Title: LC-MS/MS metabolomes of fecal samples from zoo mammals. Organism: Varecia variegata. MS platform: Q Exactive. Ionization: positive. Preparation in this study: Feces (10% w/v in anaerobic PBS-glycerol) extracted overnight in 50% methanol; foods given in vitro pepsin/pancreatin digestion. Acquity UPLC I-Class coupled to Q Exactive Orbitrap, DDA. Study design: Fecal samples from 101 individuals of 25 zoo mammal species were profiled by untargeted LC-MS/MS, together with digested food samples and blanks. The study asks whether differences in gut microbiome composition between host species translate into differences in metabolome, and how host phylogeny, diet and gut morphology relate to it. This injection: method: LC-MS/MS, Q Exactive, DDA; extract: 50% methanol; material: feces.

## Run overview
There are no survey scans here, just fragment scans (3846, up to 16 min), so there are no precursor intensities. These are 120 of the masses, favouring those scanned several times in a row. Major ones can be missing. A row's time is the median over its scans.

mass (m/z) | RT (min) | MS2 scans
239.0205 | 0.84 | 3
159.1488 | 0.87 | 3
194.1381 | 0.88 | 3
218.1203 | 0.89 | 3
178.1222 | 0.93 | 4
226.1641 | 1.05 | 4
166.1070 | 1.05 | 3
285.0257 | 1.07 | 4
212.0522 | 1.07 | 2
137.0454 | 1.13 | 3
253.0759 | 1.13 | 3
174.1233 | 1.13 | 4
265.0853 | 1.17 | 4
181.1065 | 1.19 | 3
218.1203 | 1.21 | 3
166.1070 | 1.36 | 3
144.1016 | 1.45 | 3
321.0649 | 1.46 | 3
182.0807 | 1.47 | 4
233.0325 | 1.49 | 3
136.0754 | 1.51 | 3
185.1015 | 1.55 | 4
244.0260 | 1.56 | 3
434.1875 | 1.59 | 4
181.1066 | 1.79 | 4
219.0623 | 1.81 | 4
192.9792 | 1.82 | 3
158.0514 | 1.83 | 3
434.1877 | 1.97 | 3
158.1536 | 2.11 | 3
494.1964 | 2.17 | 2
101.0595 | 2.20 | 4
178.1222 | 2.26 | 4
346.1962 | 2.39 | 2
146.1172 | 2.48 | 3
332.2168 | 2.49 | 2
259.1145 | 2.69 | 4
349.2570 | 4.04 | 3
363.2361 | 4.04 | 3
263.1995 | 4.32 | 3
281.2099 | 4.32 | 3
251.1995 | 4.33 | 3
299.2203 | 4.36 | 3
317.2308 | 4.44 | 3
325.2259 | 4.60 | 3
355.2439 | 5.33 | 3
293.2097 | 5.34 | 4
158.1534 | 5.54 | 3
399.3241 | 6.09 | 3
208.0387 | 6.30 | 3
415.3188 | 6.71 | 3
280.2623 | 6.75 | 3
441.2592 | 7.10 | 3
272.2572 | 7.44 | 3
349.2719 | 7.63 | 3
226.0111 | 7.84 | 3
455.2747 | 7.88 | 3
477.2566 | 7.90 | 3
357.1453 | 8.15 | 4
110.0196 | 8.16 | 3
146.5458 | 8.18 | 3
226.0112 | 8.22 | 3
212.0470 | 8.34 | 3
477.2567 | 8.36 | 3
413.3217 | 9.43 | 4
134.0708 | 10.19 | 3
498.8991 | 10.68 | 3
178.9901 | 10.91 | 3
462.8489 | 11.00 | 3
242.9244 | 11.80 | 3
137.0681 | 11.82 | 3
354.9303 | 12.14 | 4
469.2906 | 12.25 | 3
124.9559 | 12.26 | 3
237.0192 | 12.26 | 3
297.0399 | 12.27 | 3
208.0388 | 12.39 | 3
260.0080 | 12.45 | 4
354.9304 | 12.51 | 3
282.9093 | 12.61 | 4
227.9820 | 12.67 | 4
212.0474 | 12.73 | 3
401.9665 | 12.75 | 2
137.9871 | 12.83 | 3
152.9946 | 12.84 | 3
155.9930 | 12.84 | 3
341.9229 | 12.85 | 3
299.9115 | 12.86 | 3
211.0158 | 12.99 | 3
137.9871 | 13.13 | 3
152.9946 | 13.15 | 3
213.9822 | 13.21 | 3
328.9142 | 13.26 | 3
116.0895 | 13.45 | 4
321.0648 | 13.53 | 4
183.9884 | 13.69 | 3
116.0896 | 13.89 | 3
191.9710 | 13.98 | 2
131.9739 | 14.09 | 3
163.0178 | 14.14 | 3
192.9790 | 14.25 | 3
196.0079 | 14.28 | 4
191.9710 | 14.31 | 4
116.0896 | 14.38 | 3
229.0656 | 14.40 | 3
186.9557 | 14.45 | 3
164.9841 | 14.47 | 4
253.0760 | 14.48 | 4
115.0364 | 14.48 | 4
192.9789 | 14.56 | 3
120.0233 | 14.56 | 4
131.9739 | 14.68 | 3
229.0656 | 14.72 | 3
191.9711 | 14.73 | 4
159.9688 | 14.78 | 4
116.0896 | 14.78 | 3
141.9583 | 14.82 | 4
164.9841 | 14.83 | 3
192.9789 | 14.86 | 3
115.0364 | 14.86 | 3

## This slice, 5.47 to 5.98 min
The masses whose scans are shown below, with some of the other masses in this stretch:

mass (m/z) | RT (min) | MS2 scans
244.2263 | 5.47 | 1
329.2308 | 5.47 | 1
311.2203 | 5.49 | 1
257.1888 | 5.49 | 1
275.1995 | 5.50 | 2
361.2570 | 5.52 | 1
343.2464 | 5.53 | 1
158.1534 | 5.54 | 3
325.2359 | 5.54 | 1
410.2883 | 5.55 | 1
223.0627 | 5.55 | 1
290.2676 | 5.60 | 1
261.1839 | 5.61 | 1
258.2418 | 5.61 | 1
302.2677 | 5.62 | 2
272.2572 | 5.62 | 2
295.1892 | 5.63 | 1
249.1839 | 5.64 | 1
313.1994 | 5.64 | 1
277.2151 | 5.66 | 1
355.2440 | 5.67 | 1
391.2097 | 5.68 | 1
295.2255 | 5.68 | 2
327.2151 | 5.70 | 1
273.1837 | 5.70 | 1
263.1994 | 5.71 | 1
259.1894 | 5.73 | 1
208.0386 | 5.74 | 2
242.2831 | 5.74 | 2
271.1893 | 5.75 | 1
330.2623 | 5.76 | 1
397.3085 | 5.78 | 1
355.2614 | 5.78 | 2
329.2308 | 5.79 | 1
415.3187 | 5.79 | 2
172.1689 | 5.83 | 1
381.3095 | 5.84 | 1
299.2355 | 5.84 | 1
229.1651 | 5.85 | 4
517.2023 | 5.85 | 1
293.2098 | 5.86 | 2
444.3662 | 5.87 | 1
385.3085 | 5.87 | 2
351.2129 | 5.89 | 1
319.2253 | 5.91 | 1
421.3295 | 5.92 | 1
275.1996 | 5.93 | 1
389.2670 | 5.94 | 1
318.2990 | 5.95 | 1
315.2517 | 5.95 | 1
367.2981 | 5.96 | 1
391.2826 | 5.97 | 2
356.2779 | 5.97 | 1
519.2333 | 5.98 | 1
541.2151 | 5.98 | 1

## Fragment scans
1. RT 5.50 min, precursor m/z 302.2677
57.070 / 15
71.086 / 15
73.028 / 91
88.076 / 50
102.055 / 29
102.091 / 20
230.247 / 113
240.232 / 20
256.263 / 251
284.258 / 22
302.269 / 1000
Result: Ion C17H36NO3+, likely [M+H]+ of C17H35NO3; structure open.
Annotated peaks:
- 57.070 C4H9+
- 71.086 C5H11+
- 73.028 C3H5O2+
- 88.076 C4H10NO+
- 102.055 C4H8NO2+
- 102.091 C5H12NO+
- 230.247 C14H32NO+ loss of C3H4O2
- 240.232 C15H30NO+ loss of C2H6O2
- 256.263 C16H34NO+ loss of CH2O2
- 284.258 C17H34NO2+ loss of H2O
- 302.269 C17H36NO3+ (precursor)

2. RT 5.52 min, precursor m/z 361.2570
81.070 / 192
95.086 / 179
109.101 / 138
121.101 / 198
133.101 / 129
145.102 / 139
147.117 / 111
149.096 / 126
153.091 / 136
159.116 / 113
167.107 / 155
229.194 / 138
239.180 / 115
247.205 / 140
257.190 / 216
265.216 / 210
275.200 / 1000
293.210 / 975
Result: Ion C19H37O6+, likely [M+H]+ of C19H36O6; structure open. Likely class: Fatty Acyls.
Annotated peaks:
- 81.070 C6H9+
- 95.086 C7H11+
- 109.101 C8H13+
- 121.101 C9H13+
- 133.101 C10H13+
- 145.102 C11H13+
- 147.117 C11H15+
- 149.096 C10H13O+
- 153.091 C9H13O2+
- 159.116 C12H15+
- 167.107 C10H15O2+
- 229.194 C17H25+
- 247.205 C17H27O+
- 257.190 C18H25O+
- 265.216 C17H29O2+
- 275.200 C18H27O2+
- 293.210 C18H29O3+

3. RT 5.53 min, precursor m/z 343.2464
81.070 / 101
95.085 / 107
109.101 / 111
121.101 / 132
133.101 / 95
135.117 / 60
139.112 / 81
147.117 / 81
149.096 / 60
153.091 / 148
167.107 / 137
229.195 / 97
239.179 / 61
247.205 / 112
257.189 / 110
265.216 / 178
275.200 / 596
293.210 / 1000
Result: Comes out with scan 2, and the two masses fit one molecule, C19H36O6, as [M+H]+ there and [M+H-H2O]+ here. The ion is then C19H35O5+.
Annotated peaks:
- 81.070 C6H9+
- 95.085 C7H11+
- 109.101 C8H13+
- 121.101 C9H13+
- 133.101 C10H13+
- 135.117 C10H15+
- 139.112 C9H15O+
- 147.117 C11H15+
- 149.096 C10H13O+
- 153.091 C9H13O2+
- 167.107 C10H15O2+
- 229.195 C17H25+
- 239.179 C18H23+
- 247.205 C17H27O+
- 257.189 C18H25O+
- 265.216 C17H29O2+ loss of C2H6O3
- 275.200 C18H27O2+
- 293.210 C18H29O3+
Structure candidates for C19H34O5 [M+H]+, most likely first:
- 0.09 13-Hydroxy-9-methoxy-10-oxo-11-octadecenoic acid, CCCCCC(O)C=CC(=O)C(CCCCCCCC(=O)O)OC
- 0.91 other

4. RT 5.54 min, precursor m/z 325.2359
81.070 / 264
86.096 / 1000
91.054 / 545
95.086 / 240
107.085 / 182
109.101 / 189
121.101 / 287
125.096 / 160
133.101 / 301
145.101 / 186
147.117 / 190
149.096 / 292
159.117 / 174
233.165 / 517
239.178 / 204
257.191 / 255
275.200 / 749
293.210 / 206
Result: Elutes with scan 2, and together they fit one molecule, C19H36O6, as [M+H]+ there and [M+H-2H2O]+ here. Going by this scan only: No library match. No formula scored well. Precursor loses CH4O to 293.210. By mass alone: 149.096 C10H13O+, 147.117 C11H15+, 133.101 C10H13+, 125.096 C8H13O+, 121.101 C9H13+, 109.101 C8H13+, 107.085 C8H11+, 95.086 C7H11+, 91.054 C7H7+, 86.096 C5H12N+, 81.070 C6H9+. Commonly read as 91.054 (benzyl or tropylium), 86.096 (leucine or isoleucine immonium), though other structures fit.

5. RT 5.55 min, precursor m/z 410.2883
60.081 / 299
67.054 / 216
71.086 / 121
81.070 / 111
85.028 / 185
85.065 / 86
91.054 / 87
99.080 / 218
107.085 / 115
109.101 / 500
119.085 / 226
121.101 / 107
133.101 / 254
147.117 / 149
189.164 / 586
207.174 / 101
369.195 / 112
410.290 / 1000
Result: The ion is C23H40NO5+.
Annotated peaks:
- 60.081 C3H10N+
- 67.054 C5H7+
- 71.086 C5H11+
- 81.070 C6H9+
- 85.028 C4H5O2+
- 85.065 C5H9O+
- 91.054 C7H7+
- 99.080 C6H11O+
- 107.085 C8H11+
- 109.101 C8H13+
- 119.085 C9H11+
- 121.101 C9H13+
- 133.101 C10H13+
- 147.117 C11H15+
- 189.164 C14H21+
- 207.174 C14H23O+
- 410.290 C23H40NO5+ (precursor)

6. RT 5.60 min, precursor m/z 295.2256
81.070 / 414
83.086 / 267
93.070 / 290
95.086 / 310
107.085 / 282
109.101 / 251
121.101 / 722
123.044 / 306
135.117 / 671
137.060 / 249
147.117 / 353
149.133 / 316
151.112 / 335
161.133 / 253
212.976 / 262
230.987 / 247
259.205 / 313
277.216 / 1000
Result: The ion is C18H31O3+.
Annotated peaks:
- 81.070 C6H9+
- 83.086 C6H11+
- 93.070 C7H9+
- 95.086 C7H11+
- 107.085 C8H11+
- 109.101 C8H13+
- 121.101 C9H13+
- 123.044 C7H7O2+
- 135.117 C10H15+
- 137.060 C8H9O2+
- 147.117 C11H15+
- 149.133 C11H17+
- 151.112 C10H15O+
- 161.133 C12H17+
- 259.205 C18H27O+ loss of 2 H2O
- 277.216 C18H29O2+ loss of H2O

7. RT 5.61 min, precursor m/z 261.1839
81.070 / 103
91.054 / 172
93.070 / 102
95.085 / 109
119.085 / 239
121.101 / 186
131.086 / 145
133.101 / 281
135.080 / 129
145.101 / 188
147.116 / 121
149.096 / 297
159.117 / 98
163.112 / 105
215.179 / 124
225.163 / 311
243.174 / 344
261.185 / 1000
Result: The ion is C17H25O2+.
Annotated peaks:
- 81.070 C6H9+
- 91.054 C7H7+
- 93.070 C7H9+
- 95.085 C7H11+
- 119.085 C9H11+
- 121.101 C9H13+
- 131.086 C10H11+
- 133.101 C10H13+
- 135.080 C9H11O+
- 145.101 C11H13+
- 147.116 C11H15+
- 149.096 C10H13O+
- 159.117 C12H15+
- 163.112 C11H15O+ loss of C6H10O
- 215.179 C16H23+ loss of CH2O2
- 225.163 C17H21+ loss of 2 H2O
- 243.174 C17H23O+ loss of H2O
- 261.185 C17H25O2+ (precursor)

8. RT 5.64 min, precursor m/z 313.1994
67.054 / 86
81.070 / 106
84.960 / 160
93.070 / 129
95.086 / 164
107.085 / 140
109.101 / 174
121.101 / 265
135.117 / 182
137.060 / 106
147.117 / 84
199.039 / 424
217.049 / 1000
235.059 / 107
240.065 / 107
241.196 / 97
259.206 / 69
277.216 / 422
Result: Ion formula probably C17H29O5+. Some main peaks are unassigned, so the spectrum may be mixed.

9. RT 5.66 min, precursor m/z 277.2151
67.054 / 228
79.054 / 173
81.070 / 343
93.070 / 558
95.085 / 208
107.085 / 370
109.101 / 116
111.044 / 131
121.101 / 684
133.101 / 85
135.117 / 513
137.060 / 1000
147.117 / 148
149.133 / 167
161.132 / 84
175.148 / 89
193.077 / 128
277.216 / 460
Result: The ion is C18H29O2+. Likely class: Fatty Acyls.
Annotated peaks:
- 67.054 C5H7+
- 79.054 C6H7+
- 81.070 C6H9+
- 93.070 C7H9+
- 95.085 C7H11+
- 107.085 C8H11+
- 109.101 C8H13+
- 111.044 C6H7O2+
- 121.101 C9H13+
- 133.101 C10H13+
- 135.117 C10H15+
- 137.060 C8H9O2+
- 147.117 C11H15+
- 149.133 C11H17+
- 161.132 C12H17+
- 175.148 C13H19+
- 277.216 C18H29O2+ (precursor)

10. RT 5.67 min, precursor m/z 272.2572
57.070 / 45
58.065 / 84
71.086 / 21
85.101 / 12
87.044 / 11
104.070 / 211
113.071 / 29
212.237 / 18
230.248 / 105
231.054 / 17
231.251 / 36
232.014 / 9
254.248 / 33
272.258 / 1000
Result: The ion is C16H34NO2+.
Annotated peaks:
- 57.070 C4H9+
- 58.065 C3H8N+
- 71.086 C5H11+
- 85.101 C6H13+
- 87.044 C4H7O2+
- 104.070 C4H10NO2+
- 212.237 C14H30N+ loss of C2H4O2
- 230.248 C14H32NO+ loss of C2H2O
- 254.248 C16H32NO+ loss of H2O
- 272.258 C16H34NO2+ (precursor)
Structure candidates for C16H33NO2 [M+H]+, most likely first:
- 0.07 N-dodecyl-N-(2-hydroxyethyl)acetamide, CCCCCCCCCCCCN(CCO)C(C)=O
- 0.06 2-(Dodecyldimethylammonio)acetate, CCCCCCCCCCCC[N+](C)(C)CC(=O)[O-]
- 0.87 other

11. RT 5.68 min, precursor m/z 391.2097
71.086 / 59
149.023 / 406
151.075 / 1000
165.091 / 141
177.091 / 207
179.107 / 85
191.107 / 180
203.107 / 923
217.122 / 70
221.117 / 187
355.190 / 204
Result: Ion C22H31O6+, likely [M+H]+ of C22H30O6; structure open.
Annotated peaks:
- 71.086 C5H11+
- 149.023 C8H5O3+
- 151.075 C9H11O2+
- 165.091 C10H13O2+
- 177.091 C11H13O2+
- 179.107 C11H15O2+
- 191.107 C12H15O2+
- 203.107 C13H15O2+
- 217.122 C14H17O2+
- 221.117 C13H17O3+
- 355.190 C22H27O4+ loss of 2 H2O
Structure candidates for C22H30O6 [M+H]+, most likely first:
- 0.11 COc1cc(CC(CO)C(CO)Cc2cc(OC)cc(OC)c2)cc(OC)c1 (in silico)
- 0.05 2,3-bis[(3,4-dimethoxyphenyl)methyl]butane-1,4-diol, COc1ccc(CC(CO)C(CO)Cc2ccc(OC)c(OC)c2)cc1OC
- 0.84 other

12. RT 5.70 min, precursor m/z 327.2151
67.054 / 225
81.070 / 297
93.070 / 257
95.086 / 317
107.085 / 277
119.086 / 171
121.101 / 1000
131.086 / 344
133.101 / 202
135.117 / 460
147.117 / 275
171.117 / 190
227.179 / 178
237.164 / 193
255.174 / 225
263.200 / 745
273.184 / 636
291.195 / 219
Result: Ion C18H31O5+, likely [M+H]+ of C18H30O5; structure open.
Annotated peaks:
- 67.054 C5H7+
- 81.070 C6H9+
- 93.070 C7H9+
- 95.086 C7H11+
- 107.085 C8H11+
- 119.086 C9H11+
- 121.101 C9H13+
- 131.086 C10H11+
- 133.101 C10H13+
- 135.117 C10H15+
- 147.117 C11H15+
- 171.117 C13H15+
- 227.179 C17H23+
- 237.164 C18H21+
- 255.174 C18H23O+
- 263.200 C17H27O2+ loss of CH2O2 + H2O
- 273.184 C18H25O2+ loss of 3 H2O
- 291.195 C18H27O3+ loss of 2 H2O

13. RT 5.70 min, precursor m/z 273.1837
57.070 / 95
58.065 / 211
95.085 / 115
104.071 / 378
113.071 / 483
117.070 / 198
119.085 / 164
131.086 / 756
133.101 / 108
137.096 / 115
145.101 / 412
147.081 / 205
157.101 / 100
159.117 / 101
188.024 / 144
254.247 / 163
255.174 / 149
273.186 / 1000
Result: The ion is C18H25O2+.
Annotated peaks:
- 57.070 C4H9+
- 95.085 C7H11+
- 117.070 C9H9+
- 119.085 C9H11+
- 131.086 C10H11+
- 133.101 C10H13+
- 137.096 C9H13O+
- 145.101 C11H13+
- 147.081 C10H11O+
- 157.101 C12H13+
- 159.117 C12H15+
- 255.174 C18H23O+ loss of H2O
- 273.186 C18H25O2+ (precursor)

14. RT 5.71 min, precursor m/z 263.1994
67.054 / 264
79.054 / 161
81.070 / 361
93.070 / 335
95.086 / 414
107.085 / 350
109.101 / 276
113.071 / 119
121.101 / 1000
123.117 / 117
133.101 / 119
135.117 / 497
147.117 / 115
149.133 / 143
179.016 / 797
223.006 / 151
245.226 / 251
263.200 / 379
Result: The ion is C17H27O2+.
Annotated peaks:
- 67.054 C5H7+
- 79.054 C6H7+
- 81.070 C6H9+
- 93.070 C7H9+
- 95.086 C7H11+
- 107.085 C8H11+
- 109.101 C8H13+
- 121.101 C9H13+
- 123.117 C9H15+
- 133.101 C10H13+
- 135.117 C10H15+
- 147.117 C11H15+
- 149.133 C11H17+
- 263.200 C17H27O2+ (precursor)

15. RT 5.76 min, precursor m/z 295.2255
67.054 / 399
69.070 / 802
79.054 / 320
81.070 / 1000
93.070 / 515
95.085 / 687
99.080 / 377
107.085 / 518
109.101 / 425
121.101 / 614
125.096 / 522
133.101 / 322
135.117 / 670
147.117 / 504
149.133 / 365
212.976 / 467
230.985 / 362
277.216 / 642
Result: The ion is C18H31O3+.
Annotated peaks:
- 67.054 C5H7+
- 69.070 C5H9+
- 79.054 C6H7+
- 81.070 C6H9+
- 93.070 C7H9+
- 95.085 C7H11+
- 99.080 C6H11O+
- 107.085 C8H11+
- 109.101 C8H13+
- 121.101 C9H13+
- 125.096 C8H13O+
- 133.101 C10H13+
- 135.117 C10H15+
- 147.117 C11H15+
- 149.133 C11H17+
- 277.216 C18H29O2+ loss of H2O

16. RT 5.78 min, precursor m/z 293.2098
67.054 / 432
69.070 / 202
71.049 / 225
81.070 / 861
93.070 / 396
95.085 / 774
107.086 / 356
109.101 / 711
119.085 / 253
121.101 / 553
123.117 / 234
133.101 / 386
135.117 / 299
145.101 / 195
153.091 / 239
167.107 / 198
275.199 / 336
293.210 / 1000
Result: The ion is C18H29O3+. Likely class: Fatty Acyls.
Annotated peaks:
- 67.054 C5H7+
- 69.070 C5H9+
- 71.049 C4H7O+
- 81.070 C6H9+
- 93.070 C7H9+
- 95.085 C7H11+
- 107.086 C8H11+
- 109.101 C8H13+
- 119.085 C9H11+
- 121.101 C9H13+
- 123.117 C9H15+
- 133.101 C10H13+
- 135.117 C10H15+
- 145.101 C11H13+
- 153.091 C9H13O2+
- 167.107 C10H15O2+
- 293.210 C18H29O3+ (precursor)

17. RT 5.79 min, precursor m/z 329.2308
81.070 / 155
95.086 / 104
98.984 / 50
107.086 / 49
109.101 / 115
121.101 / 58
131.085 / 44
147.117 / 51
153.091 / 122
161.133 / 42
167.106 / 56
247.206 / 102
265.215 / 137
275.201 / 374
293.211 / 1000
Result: The ion is C18H33O5+.
Annotated peaks:
- 81.070 C6H9+
- 95.086 C7H11+
- 107.086 C8H11+
- 109.101 C8H13+
- 121.101 C9H13+
- 131.085 C10H11+
- 147.117 C11H15+
- 153.091 C9H13O2+
- 161.133 C12H17+
- 167.106 C10H15O2+
- 247.206 C17H27O+
- 275.201 C18H27O2+ loss of 3 H2O
- 293.211 C18H29O3+ loss of 2 H2O

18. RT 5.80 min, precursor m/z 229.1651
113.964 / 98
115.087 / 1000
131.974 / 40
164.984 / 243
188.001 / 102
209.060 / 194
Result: The ion is C10H21N4O2+.
Annotated peaks:
- 115.087 C5H11N2O+

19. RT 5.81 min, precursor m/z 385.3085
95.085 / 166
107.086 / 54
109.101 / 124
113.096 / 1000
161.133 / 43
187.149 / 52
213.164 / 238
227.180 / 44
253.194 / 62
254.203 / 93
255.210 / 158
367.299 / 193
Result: The ion is C26H41O2+. Likely class: Steroids and steroid derivatives.
Annotated peaks:
- 95.085 C7H11+
- 107.086 C8H11+
- 109.101 C8H13+
- 113.096 C7H13O+
- 161.133 C12H17+
- 213.164 C16H21+
- 227.180 C17H23+
- 253.194 C19H25+
- 255.210 C19H27+
- 367.299 C26H39O+ loss of H2O

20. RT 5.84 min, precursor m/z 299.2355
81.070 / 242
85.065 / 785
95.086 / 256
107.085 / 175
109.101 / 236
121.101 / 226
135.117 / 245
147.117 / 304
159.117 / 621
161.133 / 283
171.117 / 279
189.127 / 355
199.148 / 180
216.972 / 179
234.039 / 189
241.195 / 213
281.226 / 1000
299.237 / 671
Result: pregnenolone, C21H32O2, [M+H-H2O]+, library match (level 2). SMILES C1(C(C)=O)CCC2C3CC=C4CC(O)CCC4(C)C3CCC12C. Class: Steroids and steroid derivatives.
Annotated peaks:
- 81.070 C6H9+
- 85.065 C5H9O+
- 95.086 C7H11+
- 107.085 C8H11+
- 109.101 C8H13+
- 121.101 C9H13+
- 135.117 C10H15+
- 147.117 C11H15+
- 159.117 C12H15+
- 161.133 C12H17+
- 171.117 C13H15+
- 189.127 C13H17O+
- 199.148 C15H19+
- 241.195 C18H25+ loss of C3H6O
- 281.226 C21H29+ loss of H2O
- 299.237 C21H31O+ (precursor)

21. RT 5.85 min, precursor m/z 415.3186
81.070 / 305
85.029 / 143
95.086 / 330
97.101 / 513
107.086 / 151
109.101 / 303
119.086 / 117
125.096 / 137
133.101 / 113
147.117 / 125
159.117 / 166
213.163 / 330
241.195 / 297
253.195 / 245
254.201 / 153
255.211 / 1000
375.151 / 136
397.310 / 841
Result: The ion is C27H43O3+. Likely class: Steroids and steroid derivatives.
Annotated peaks:
- 81.070 C6H9+
- 85.029 C4H5O2+
- 95.086 C7H11+
- 97.101 C7H13+
- 107.086 C8H11+
- 109.101 C8H13+
- 119.086 C9H11+
- 125.096 C8H13O+
- 133.101 C10H13+
- 147.117 C11H15+
- 159.117 C12H15+
- 213.163 C16H21+
- 241.195 C18H25+
- 253.195 C19H25+
- 255.211 C19H27+
- 397.310 C27H41O2+ loss of H2O

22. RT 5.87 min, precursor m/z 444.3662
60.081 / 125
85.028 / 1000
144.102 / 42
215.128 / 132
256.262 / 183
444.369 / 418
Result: acylcarnitine; CAR 18:0;O; C25H49NO5; [M+H]+.
Annotated peaks:
- 60.081 C3H10N+
- 85.028 C4H5O2+
- 144.102 C7H14NO2+
- 215.128 C11H19O4+
- 256.262 C16H34NO+
- 444.369 C25H50NO5+ (precursor)

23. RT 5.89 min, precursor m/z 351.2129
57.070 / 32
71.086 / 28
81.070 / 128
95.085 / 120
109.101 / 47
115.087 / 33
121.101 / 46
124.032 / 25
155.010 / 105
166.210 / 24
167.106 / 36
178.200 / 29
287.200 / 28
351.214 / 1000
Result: Ion formula probably C18H32NaO5+. Another ion of the same compound would help confirm this.
Annotated peaks:
- 57.070 C4H9+
- 71.086 C5H11+
- 81.070 C6H9+
- 95.085 C7H11+
- 109.101 C8H13+
- 121.101 C9H13+
- 167.106 C10H15O2+
- 351.214 C18H32NaO5+ (precursor)

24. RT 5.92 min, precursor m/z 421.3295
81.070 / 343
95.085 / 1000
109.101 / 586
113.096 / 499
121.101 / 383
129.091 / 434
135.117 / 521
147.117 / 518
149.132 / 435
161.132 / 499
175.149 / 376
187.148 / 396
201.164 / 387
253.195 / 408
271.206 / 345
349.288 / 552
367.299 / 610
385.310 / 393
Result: The ion is C26H45O4+. Likely class: Steroids and steroid derivatives.
Annotated peaks:
- 81.070 C6H9+
- 95.085 C7H11+
- 109.101 C8H13+
- 113.096 C7H13O+
- 121.101 C9H13+
- 129.091 C7H13O2+
- 135.117 C10H15+
- 147.117 C11H15+
- 149.132 C11H17+
- 161.132 C12H17+
- 175.149 C13H19+
- 187.148 C14H19+
- 201.164 C15H21+
- 349.288 C26H37+
- 367.299 C26H39O+ loss of 3 H2O
- 385.310 C26H41O2+ loss of 2 H2O

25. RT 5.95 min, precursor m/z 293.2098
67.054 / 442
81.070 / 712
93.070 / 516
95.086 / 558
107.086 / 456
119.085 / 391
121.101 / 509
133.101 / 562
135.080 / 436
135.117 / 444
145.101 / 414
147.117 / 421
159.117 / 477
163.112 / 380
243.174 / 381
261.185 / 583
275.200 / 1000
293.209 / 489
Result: The ion is C18H29O3+.
Annotated peaks:
- 67.054 C5H7+
- 81.070 C6H9+
- 93.070 C7H9+
- 95.086 C7H11+
- 107.086 C8H11+
- 119.085 C9H11+
- 121.101 C9H13+
- 133.101 C10H13+
- 135.080 C9H11O+
- 135.117 C10H15+
- 145.101 C11H13+
- 147.117 C11H15+
- 159.117 C12H15+
- 163.112 C11H15O+
- 243.174 C17H23O+
- 261.185 C17H25O2+ loss of CH4O
- 275.200 C18H27O2+ loss of H2O
- 293.209 C18H29O3+ (precursor)

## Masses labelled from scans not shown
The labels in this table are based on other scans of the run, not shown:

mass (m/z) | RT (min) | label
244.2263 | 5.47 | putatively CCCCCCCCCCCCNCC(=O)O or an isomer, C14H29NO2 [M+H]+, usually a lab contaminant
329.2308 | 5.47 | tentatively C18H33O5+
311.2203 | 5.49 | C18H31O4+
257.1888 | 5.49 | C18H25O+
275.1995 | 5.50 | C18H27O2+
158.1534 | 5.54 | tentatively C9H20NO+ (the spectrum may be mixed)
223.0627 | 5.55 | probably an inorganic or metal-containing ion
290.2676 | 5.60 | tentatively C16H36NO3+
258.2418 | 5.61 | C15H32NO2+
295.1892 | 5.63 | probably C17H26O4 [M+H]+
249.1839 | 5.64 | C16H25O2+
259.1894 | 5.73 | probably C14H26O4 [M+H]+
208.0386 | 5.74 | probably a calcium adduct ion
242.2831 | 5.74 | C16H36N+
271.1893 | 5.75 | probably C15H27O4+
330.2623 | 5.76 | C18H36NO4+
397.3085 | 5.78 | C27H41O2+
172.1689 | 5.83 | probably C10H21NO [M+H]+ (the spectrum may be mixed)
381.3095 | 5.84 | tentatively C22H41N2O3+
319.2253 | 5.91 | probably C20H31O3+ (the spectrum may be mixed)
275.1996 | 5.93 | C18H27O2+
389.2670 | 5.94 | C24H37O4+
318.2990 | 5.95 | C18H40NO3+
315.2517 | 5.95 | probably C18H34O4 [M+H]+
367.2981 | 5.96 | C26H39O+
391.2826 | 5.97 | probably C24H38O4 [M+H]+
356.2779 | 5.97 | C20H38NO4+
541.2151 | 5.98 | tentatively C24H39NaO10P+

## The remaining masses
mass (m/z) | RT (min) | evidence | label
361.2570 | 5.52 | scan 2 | probably C19H36O6 [M+H]+
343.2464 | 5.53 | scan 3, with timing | probably [M+H-H2O]+ of the molecule that gives 361.2570 (C19H36O6)
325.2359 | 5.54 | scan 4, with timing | probably [M+H-2H2O]+ of the molecule that gives 361.2570 (C19H36O6)
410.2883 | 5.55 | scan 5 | C23H40NO5+
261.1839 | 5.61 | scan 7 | C17H25O2+
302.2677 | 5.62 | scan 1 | probably C17H35NO3 [M+H]+
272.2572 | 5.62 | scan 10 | C16H34NO2+
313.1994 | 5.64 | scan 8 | tentatively C17H29O5+ (the spectrum may be mixed)
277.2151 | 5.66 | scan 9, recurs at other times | C18H29O2+ (perhaps background, or a peak's tail)
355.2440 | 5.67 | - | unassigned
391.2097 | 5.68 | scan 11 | probably C22H30O6 [M+H]+
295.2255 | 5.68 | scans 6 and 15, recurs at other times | C18H31O3+ (perhaps background, or a peak's tail)
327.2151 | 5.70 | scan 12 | probably C18H30O5 [M+H]+
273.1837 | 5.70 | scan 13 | C18H25O2+
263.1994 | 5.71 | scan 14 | C17H27O2+
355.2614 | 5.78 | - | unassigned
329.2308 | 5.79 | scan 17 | C18H33O5+
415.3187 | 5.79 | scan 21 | C27H43O3+
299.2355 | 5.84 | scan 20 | putatively pregnenolone, C21H32O2 [M+H-H2O]+
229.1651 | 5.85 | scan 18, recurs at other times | C10H21N4O2+ (perhaps background, or a peak's tail)
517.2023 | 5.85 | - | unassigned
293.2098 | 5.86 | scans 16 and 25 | C18H29O3+
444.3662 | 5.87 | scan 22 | CAR 18:0;O, C25H49NO5 [M+H]+
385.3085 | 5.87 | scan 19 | C26H41O2+
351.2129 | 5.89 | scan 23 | tentatively C18H32NaO5+
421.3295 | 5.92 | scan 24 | C26H45O4+
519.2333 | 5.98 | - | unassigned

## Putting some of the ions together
- At 5.52 min, 3 masses probably come from one molecule, C19H36O6: 361.2570 [M+H]+, 343.2464 [M+H-H2O]+ and 325.2359 [M+H-2H2O]+.